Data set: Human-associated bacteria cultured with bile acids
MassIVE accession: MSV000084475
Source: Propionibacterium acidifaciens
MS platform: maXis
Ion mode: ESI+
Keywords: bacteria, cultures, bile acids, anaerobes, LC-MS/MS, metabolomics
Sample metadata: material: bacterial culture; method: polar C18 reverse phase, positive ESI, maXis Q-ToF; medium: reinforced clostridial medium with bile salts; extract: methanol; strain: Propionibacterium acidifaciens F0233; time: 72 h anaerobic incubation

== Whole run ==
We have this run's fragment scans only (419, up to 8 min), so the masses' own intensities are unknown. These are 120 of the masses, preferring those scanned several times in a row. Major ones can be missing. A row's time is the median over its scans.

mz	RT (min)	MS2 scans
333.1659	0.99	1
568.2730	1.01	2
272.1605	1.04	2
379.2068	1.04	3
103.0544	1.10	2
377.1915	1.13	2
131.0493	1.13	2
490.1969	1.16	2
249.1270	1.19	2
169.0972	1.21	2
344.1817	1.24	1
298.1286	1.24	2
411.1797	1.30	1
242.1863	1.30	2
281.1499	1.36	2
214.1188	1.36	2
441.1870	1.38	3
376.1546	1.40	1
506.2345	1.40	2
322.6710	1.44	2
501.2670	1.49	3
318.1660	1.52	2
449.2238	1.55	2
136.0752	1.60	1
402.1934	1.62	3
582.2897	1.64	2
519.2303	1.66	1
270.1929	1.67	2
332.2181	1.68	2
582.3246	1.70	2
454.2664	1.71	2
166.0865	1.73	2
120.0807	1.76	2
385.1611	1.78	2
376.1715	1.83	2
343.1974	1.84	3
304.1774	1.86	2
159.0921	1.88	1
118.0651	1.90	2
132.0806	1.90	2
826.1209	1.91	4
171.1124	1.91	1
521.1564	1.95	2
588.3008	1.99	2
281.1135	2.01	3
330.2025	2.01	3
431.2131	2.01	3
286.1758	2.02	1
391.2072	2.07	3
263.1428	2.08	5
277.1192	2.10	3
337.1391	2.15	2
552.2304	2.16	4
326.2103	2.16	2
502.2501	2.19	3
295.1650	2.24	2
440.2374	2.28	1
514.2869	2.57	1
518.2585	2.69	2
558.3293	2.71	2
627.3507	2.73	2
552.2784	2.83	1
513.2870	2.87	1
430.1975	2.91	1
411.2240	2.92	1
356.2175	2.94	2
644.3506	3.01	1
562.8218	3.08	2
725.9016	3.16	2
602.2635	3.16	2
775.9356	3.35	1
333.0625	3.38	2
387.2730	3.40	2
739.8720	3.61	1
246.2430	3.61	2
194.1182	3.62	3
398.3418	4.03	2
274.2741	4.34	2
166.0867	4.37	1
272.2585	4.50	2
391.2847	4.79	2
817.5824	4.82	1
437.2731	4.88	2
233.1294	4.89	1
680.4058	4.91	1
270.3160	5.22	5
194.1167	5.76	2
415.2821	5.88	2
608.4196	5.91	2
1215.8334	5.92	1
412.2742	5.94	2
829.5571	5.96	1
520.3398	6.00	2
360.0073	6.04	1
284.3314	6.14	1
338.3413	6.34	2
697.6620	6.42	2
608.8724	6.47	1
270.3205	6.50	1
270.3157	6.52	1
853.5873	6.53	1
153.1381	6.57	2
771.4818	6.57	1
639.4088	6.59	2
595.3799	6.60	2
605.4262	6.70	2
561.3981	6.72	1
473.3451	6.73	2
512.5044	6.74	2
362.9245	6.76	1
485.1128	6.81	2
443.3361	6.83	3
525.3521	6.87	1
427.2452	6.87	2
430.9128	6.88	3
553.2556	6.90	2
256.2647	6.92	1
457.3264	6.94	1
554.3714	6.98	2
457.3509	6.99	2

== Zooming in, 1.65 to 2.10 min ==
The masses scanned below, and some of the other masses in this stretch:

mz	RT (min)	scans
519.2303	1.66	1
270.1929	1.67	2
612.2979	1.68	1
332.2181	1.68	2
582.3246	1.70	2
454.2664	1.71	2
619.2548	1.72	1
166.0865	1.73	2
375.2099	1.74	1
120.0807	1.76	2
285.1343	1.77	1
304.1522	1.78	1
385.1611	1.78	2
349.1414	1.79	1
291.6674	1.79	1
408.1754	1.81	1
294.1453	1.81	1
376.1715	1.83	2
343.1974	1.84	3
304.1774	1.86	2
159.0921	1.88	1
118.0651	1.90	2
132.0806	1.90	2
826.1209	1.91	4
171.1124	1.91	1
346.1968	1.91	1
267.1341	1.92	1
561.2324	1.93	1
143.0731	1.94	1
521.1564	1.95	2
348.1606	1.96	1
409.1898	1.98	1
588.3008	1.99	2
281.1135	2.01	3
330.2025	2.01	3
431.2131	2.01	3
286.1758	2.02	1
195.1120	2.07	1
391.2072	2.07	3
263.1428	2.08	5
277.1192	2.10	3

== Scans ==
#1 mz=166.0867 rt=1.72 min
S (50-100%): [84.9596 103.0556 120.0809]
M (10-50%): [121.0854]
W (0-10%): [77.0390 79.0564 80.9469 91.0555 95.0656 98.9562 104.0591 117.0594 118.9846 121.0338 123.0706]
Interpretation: Composition C9H12NO2+; not identified further. A better scan would help confirm this.

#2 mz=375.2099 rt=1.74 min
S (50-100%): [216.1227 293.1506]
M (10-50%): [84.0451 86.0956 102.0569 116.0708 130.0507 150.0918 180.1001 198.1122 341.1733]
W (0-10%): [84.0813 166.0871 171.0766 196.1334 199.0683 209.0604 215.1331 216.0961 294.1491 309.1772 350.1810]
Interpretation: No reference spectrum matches. No confident formula. By mass alone: 166.0871 C9H12NO2+, 150.0918 C9H12NO+, 130.0507 C5H8NO3+, 116.0708 C5H10NO2+, 86.0956 C5H12N+, 84.0813 C5H10N+, 84.0451 C4H6NO+. Commonly read as 86.0956 (leucine or isoleucine immonium), 84.0451 (glutamate or glutamine fragment), though other structures fit.

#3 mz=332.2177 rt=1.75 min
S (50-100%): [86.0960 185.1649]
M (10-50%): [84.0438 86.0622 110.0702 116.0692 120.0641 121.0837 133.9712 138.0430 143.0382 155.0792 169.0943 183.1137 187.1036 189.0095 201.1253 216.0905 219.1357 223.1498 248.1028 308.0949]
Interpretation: Tentative composition C15H30N3O5+. Confidence 0.66.
Structure candidates for C15H29N3O5 [M+H]+, most likely first:
13% Marimastat, CNC(=O)C(NC(=O)C(CC(C)C)C(O)C(=O)NO)C(C)(C)C
4% Leu-Val-Thr, CC(C)CC(N)C(=O)NC(C(=O)NC(C(=O)O)C(C)O)C(C)C
4% Ile-Ser-Ile, CCC(C)C(N)C(=O)NC(CO)C(=O)NC(C(=O)O)C(C)CC
3% Leu-Thr-Val, CC(C)CC(N)C(=O)NC(C(=O)NC(C(=O)O)C(C)C)C(C)O
76% something else
Peaks:
219.1357: C12H17N3O+•
201.1253: C12H15N3+•
185.1649: C10H21N2O+
183.1137: C9H15N2O2+
138.0430: C6H6N2O2+•
86.0960: C5H12N+
84.0438: C4H6NO+

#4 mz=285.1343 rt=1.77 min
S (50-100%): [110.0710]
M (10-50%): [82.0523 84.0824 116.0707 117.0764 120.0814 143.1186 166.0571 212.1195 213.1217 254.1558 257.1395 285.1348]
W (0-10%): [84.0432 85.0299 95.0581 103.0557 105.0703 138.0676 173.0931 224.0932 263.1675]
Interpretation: Tentatively CYCLO(-HIS-PHE), O=C1NC(Cc2cnc[nH]2)C(=O)NC1Cc1ccccc1 or a related isomer (C15H16N4O2, [M+H]+). Confidence 0.56.
Peaks:
285.1348: C15H17N4O2+ (precursor)
257.1395: C14H17N4O+
120.0814: C8H10N+
116.0707: C5H10NO2+
110.0710: C5H8N3+
105.0703: C8H9+

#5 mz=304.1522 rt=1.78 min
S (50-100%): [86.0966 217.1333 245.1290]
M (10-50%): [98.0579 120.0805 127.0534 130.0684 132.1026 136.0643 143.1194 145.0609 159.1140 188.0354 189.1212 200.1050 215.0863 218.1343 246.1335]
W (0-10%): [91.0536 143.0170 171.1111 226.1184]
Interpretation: Composition C12H22N3O6+; not identified further. A better scan would help confirm this.

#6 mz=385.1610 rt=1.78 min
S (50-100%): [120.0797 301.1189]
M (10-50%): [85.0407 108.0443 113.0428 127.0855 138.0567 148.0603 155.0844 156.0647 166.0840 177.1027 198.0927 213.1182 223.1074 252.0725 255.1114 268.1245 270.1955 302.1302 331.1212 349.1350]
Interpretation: Tentative composition C17H25N2O8+. Confidence 0.60.
Peaks:
301.1189: C16H17N2O4+
255.1114: C15H15N2O2+
252.0725: C8H14NO8+
223.1074: C11H15N2O3+
177.1027: C10H13N2O+
156.0647: C7H10NO3+
148.0603: C5H10NO4+
108.0443: C6H6NO+

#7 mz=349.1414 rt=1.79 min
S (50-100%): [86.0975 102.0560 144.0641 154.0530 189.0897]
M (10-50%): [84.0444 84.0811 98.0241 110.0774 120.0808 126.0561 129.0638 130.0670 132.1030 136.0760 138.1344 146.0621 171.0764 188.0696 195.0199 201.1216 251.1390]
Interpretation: Tentative composition C17H21N2O6+. A better scan would help confirm this.

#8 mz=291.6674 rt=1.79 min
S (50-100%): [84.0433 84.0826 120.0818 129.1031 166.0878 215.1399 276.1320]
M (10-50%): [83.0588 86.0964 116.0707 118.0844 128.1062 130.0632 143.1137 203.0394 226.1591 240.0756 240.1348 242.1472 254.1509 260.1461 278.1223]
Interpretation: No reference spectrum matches. No confident formula. By mass alone: 86.0964 C5H12N+. Commonly read as 86.0964 (leucine or isoleucine immonium), though other structures fit.

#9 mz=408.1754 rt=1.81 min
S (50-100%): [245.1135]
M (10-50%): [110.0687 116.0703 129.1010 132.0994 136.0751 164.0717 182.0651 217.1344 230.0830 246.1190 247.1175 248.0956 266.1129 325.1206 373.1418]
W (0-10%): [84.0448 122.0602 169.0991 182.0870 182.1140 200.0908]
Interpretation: Ion C19H26N3O7+, likely [M+H]+ of C19H25N3O7; structure open. A better scan would help confirm this. Confidence 0.74.
Structure candidates for C19H25N3O7 [M+H]+, most likely first:
10% Tyr-Pro-Glu, NC(Cc1ccc(O)cc1)C(=O)N1CCCC1C(=O)NC(CCC(=O)O)C(=O)O
6% Tyr-Glu-Pro, NC(Cc1ccc(O)cc1)C(=O)NC(CCC(=O)O)C(=O)N1CCCC1C(=O)O
84% something else
Peaks:
373.1418: C19H21N2O6+
266.1129: C12H16N3O4+
248.0956: C16H12N2O+•
245.1135: C10H17N2O5+
230.0830: C16H10N2+•
217.1344: C13H17N2O+
200.0908: C9H14NO4+
182.1140: C5H16N3O4+
182.0651: C5H12NO6+
136.0751: C8H10NO+
122.0602: C7H8NO+
116.0703: C5H10NO2+
84.0448: C4H6NO+

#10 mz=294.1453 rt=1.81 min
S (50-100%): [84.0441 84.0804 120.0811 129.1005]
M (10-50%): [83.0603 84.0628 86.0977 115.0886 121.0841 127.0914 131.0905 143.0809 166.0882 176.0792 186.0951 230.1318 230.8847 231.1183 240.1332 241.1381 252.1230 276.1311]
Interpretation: Ion C14H20N3O4+, likely [M+H]+ of C14H19N3O4; structure open.

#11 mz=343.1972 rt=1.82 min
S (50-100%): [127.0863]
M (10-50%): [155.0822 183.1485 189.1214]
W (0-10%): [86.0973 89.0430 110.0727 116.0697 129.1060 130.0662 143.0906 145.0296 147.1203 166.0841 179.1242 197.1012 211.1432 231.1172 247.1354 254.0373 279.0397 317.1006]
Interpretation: Tentative composition C15H27N4O5+. Confidence 0.54.
Structure candidates for C15H26N4O5 [M+H]+, most likely first:
5% CC(C)CC(NC(=O)CNC(=O)C1CCCN1C(=O)CN)C(=O)O
4% CC(C)CC(N)C(=O)N1CCCC1C(=O)NCC(=O)NCC(=O)O
4% CC(C)CC1NC(=O)CNC(=O)C(CCN)NC(=O)C(C)OC1=O (in silico)
87% something else
Peaks:
211.1432: C11H19N2O2+
183.1485: C10H19N2O+
155.0822: C7H11N2O2+
127.0863: C6H11N2O+
116.0697: C5H10NO2+
86.0973: C5H12N+

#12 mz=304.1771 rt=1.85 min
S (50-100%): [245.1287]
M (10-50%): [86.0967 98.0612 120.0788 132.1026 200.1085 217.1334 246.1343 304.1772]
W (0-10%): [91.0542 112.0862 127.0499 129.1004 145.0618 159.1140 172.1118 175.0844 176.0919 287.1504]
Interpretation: [M+H]+ of C15H21N5O2; probably N=C(N)NCCCC1NC(=O)C(Cc2ccccc2)NC1=O or a near isomer. Confidence 0.72.
Peaks:
304.1772: C15H22N5O2+ (precursor)
287.1504: C15H19N4O2+
245.1287: C14H17N2O2+
217.1334: C13H17N2O+
172.1118: C12H14N+
132.1026: C6H14NO2+
127.0499: C5H7N2O2+
112.0862: C5H10N3+
91.0542: C7H7+
86.0967: C5H12N+

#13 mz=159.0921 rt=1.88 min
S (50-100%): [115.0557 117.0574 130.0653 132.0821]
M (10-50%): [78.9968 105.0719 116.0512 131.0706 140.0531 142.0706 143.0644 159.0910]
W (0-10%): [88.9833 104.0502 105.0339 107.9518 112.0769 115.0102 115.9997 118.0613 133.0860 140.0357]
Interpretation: Composition C10H11N2+; not identified further. A better scan would help confirm this.

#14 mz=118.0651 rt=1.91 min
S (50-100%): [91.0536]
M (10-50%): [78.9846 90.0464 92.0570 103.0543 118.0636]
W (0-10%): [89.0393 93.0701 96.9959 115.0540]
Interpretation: Composition C8H8N+; not identified further. A better scan would help confirm this. Confidence 0.98.
Peaks:
91.0536: C7H7+
90.0464: C7H6+•
89.0393: C7H5+

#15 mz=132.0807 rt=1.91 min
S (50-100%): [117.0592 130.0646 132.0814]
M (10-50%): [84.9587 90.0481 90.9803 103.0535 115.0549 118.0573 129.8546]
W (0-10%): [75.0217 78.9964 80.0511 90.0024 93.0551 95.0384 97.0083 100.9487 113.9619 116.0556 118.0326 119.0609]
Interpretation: Composition C9H10N+; not identified further. A better scan would help confirm this.

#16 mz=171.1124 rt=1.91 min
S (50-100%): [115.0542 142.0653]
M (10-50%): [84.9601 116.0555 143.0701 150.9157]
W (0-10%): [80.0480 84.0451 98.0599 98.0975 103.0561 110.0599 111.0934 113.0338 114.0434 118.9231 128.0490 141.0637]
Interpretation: Tentative composition C8H15N2O2+. Much of the strong signal is not assigned to this ion.

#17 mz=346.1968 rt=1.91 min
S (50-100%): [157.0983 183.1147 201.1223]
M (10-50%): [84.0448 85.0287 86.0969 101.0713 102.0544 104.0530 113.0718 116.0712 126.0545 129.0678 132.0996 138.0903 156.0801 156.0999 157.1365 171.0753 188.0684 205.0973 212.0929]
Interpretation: Tentative composition C15H28N3O6+. A better scan would help confirm this.

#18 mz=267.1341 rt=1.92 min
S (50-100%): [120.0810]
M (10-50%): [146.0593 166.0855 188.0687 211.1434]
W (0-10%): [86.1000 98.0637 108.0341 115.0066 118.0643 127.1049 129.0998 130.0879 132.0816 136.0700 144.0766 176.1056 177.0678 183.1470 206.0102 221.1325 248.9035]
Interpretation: Ion C13H19N2O4+, likely [M+H]+ of C13H18N2O4; structure open. Confidence 0.80. Likely class: Carboxylic acids and derivatives.
Peaks:
211.1434: C11H19N2O2+
166.0855: C9H12NO2+
146.0593: C9H8NO+
132.0816: C9H10N+
120.0810: C8H10N+
118.0643: C8H8N+

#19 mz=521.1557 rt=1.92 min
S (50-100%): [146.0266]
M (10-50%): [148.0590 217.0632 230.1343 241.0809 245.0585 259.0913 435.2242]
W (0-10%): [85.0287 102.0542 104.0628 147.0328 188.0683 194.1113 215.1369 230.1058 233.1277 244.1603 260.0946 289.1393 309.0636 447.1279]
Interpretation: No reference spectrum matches. No confident formula. By mass alone: 102.0542 C4H8NO2+, 85.0287 C4H5O2+.

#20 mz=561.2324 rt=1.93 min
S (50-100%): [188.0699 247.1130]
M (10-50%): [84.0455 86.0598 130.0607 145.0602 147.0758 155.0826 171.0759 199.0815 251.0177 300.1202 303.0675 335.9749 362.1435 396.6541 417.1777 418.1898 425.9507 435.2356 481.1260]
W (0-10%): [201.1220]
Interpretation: Tentatively phosphoramidon, CC(C)CC(NP(=O)(O)OC1OC(C)C(O)C(O)C1O)C(=O)NC(Cc1c[nH]c2ccccc12)C(=O)O or a related isomer (C23H34N3O10P, [M+NH4]+). A better scan would help confirm this. Confidence 0.67.
Structure candidates for C23H34N3O10P [M+NH4]+, most likely first:
35% phosphoramidon, CC(C)CC(NP(=O)(O)OC1OC(C)C(O)C(O)C1O)C(=O)NC(Cc1c[nH]c2ccccc12)C(=O)O
65% something else
Peaks:
418.1898: C21H29N3O4P+
335.9749: C7H5N4O10P+•
247.1130: C18H15O+
188.0699: C11H10NO2+
171.0759: C7H11N2O3+
155.0826: C5H16O3P+
147.0758: C5H11N2O3+
145.0602: C5H9N2O3+
130.0607: C4H8N3O2+
86.0598: C4H8NO+

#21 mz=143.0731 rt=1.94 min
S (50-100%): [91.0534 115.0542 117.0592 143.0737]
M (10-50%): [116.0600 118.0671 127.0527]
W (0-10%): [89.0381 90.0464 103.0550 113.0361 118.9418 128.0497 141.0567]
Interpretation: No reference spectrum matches. No confident formula. By mass alone: 128.0497 C9H6N+, 115.0542 C9H7+, 103.0550 C8H7+, 89.0381 C7H5+.

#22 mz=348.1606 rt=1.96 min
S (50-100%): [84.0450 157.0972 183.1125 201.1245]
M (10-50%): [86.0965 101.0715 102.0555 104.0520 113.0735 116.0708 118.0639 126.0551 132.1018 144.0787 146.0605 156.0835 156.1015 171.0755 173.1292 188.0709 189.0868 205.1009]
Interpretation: Tentative composition C14H26N3O5S+. Confidence 0.59.
Structure candidates for C14H25N3O5S [M+H]+, most likely first:
14% Thr-Met-Pro, CSCCC(NC(=O)C(N)C(C)O)C(=O)N1CCCC1C(=O)O
86% something else
Peaks:
205.1009: C8H17N2O2S+
201.1245: C9H17N2O3+
189.0868: C7H13N2O4+
188.0709: C11H10NO2+
183.1125: C9H15N2O2+
173.1292: C8H17N2O2+
171.0755: C7H11N2O3+
157.0972: C7H13N2O2+
156.1015: C8H14NO2+
156.0835: C8H14NS+
146.0605: C9H8NO+
132.1018: C6H14NO2+
126.0551: C6H8NO2+
116.0708: C5H10NO2+
104.0520: C4H10NS+
102.0555: C4H8NO2+
101.0715: C4H9N2O+
86.0965: C5H12N+
84.0450: C4H6NO+

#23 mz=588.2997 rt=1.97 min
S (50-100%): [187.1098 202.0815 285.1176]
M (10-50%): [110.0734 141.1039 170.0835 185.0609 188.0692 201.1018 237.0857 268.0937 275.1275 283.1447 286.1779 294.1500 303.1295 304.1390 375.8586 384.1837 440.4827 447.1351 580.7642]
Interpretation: Tentative composition C24H42N7O10+. A better scan would help confirm this. Confidence 0.69.
Peaks:
447.1351: C14H21N7O10+•
384.1837: C11H26N7O8+
294.1500: C19H20NO2+
285.1176: C10H21O9+
283.1447: C17H19N2O2+
275.1275: C16H19O4+
202.0815: C7H12N3O4+
201.1018: C12H13N2O+
188.0692: C9H8N4O+•
187.1098: C11H13N3+•
185.0609: C12H9O2+
170.0835: C11H10N2+•

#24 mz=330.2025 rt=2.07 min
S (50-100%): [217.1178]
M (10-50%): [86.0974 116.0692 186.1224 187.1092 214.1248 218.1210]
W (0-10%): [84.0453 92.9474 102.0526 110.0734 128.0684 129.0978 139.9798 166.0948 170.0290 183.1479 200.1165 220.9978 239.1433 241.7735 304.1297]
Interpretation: Tentative composition C15H28N3O5+. Confidence 0.69.
Structure candidates for C15H27N3O5 [M+H]+, most likely first:
15% Ile-Thr-Pro, CCC(C)C(N)C(=O)NC(C(=O)N1CCCC1C(=O)O)C(C)O
10% Leu-Pro-Thr, CC(C)CC(N)C(=O)N1CCCC1C(=O)NC(C(=O)O)C(C)O
8% Ile-Pro-Thr, CCC(C)C(N)C(=O)N1CCCC1C(=O)NC(C(=O)O)C(C)O
5% Leu-Thr-Pro, CC(C)CC(N)C(=O)NC(C(=O)N1CCCC1C(=O)O)C(C)O
62% something else
Peaks:
217.1178: C9H17N2O4+
86.0974: C5H12N+
84.0453: C4H6NO+

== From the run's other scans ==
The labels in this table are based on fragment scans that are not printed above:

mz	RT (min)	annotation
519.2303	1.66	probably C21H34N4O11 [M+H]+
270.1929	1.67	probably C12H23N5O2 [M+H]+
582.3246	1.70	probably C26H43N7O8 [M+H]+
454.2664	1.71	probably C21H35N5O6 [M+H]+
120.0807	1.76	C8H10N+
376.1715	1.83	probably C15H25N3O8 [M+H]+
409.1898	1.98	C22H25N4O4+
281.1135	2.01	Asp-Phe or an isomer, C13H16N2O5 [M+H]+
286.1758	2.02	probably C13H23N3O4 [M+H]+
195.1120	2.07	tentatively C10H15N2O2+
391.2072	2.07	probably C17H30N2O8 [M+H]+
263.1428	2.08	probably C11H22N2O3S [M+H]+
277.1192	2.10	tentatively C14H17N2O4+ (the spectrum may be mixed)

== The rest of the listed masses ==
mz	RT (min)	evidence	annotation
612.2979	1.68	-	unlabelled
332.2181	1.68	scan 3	tentatively C15H30N3O5+
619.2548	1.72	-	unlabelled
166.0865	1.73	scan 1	probably C9H12NO2+
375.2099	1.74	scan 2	unlabelled
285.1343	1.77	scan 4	tentatively CYCLO(-HIS-PHE) or an isomer, C15H16N4O2 [M+H]+
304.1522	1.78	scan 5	probably C12H22N3O6+
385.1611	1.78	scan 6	tentatively C17H25N2O8+
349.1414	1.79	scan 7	tentatively C17H21N2O6+
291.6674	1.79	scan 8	unlabelled
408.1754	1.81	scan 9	probably C19H25N3O7 [M+H]+
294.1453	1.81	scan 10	probably C14H19N3O4 [M+H]+
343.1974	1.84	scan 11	tentatively C15H27N4O5+
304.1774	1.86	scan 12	likely N=C(N)NCCCC1NC(=O)C(Cc2ccccc2)NC1=O or an isomer, C15H21N5O2 [M+H]+
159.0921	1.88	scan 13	probably C10H11N2+
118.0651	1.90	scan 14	probably C8H8N+
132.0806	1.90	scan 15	probably C9H10N+
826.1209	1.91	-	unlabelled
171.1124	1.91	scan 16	tentatively C8H15N2O2+ (the spectrum may be mixed)
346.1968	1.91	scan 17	tentatively C15H28N3O6+
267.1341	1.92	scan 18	probably C13H18N2O4 [M+H]+
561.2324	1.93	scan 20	tentatively phosphoramidon or an isomer, C23H34N3O10P [M+NH4]+
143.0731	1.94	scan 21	unlabelled
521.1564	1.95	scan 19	unlabelled
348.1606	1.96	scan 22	tentatively C14H26N3O5S+
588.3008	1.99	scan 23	tentatively C24H42N7O10+
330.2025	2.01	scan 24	tentatively C15H28N3O5+
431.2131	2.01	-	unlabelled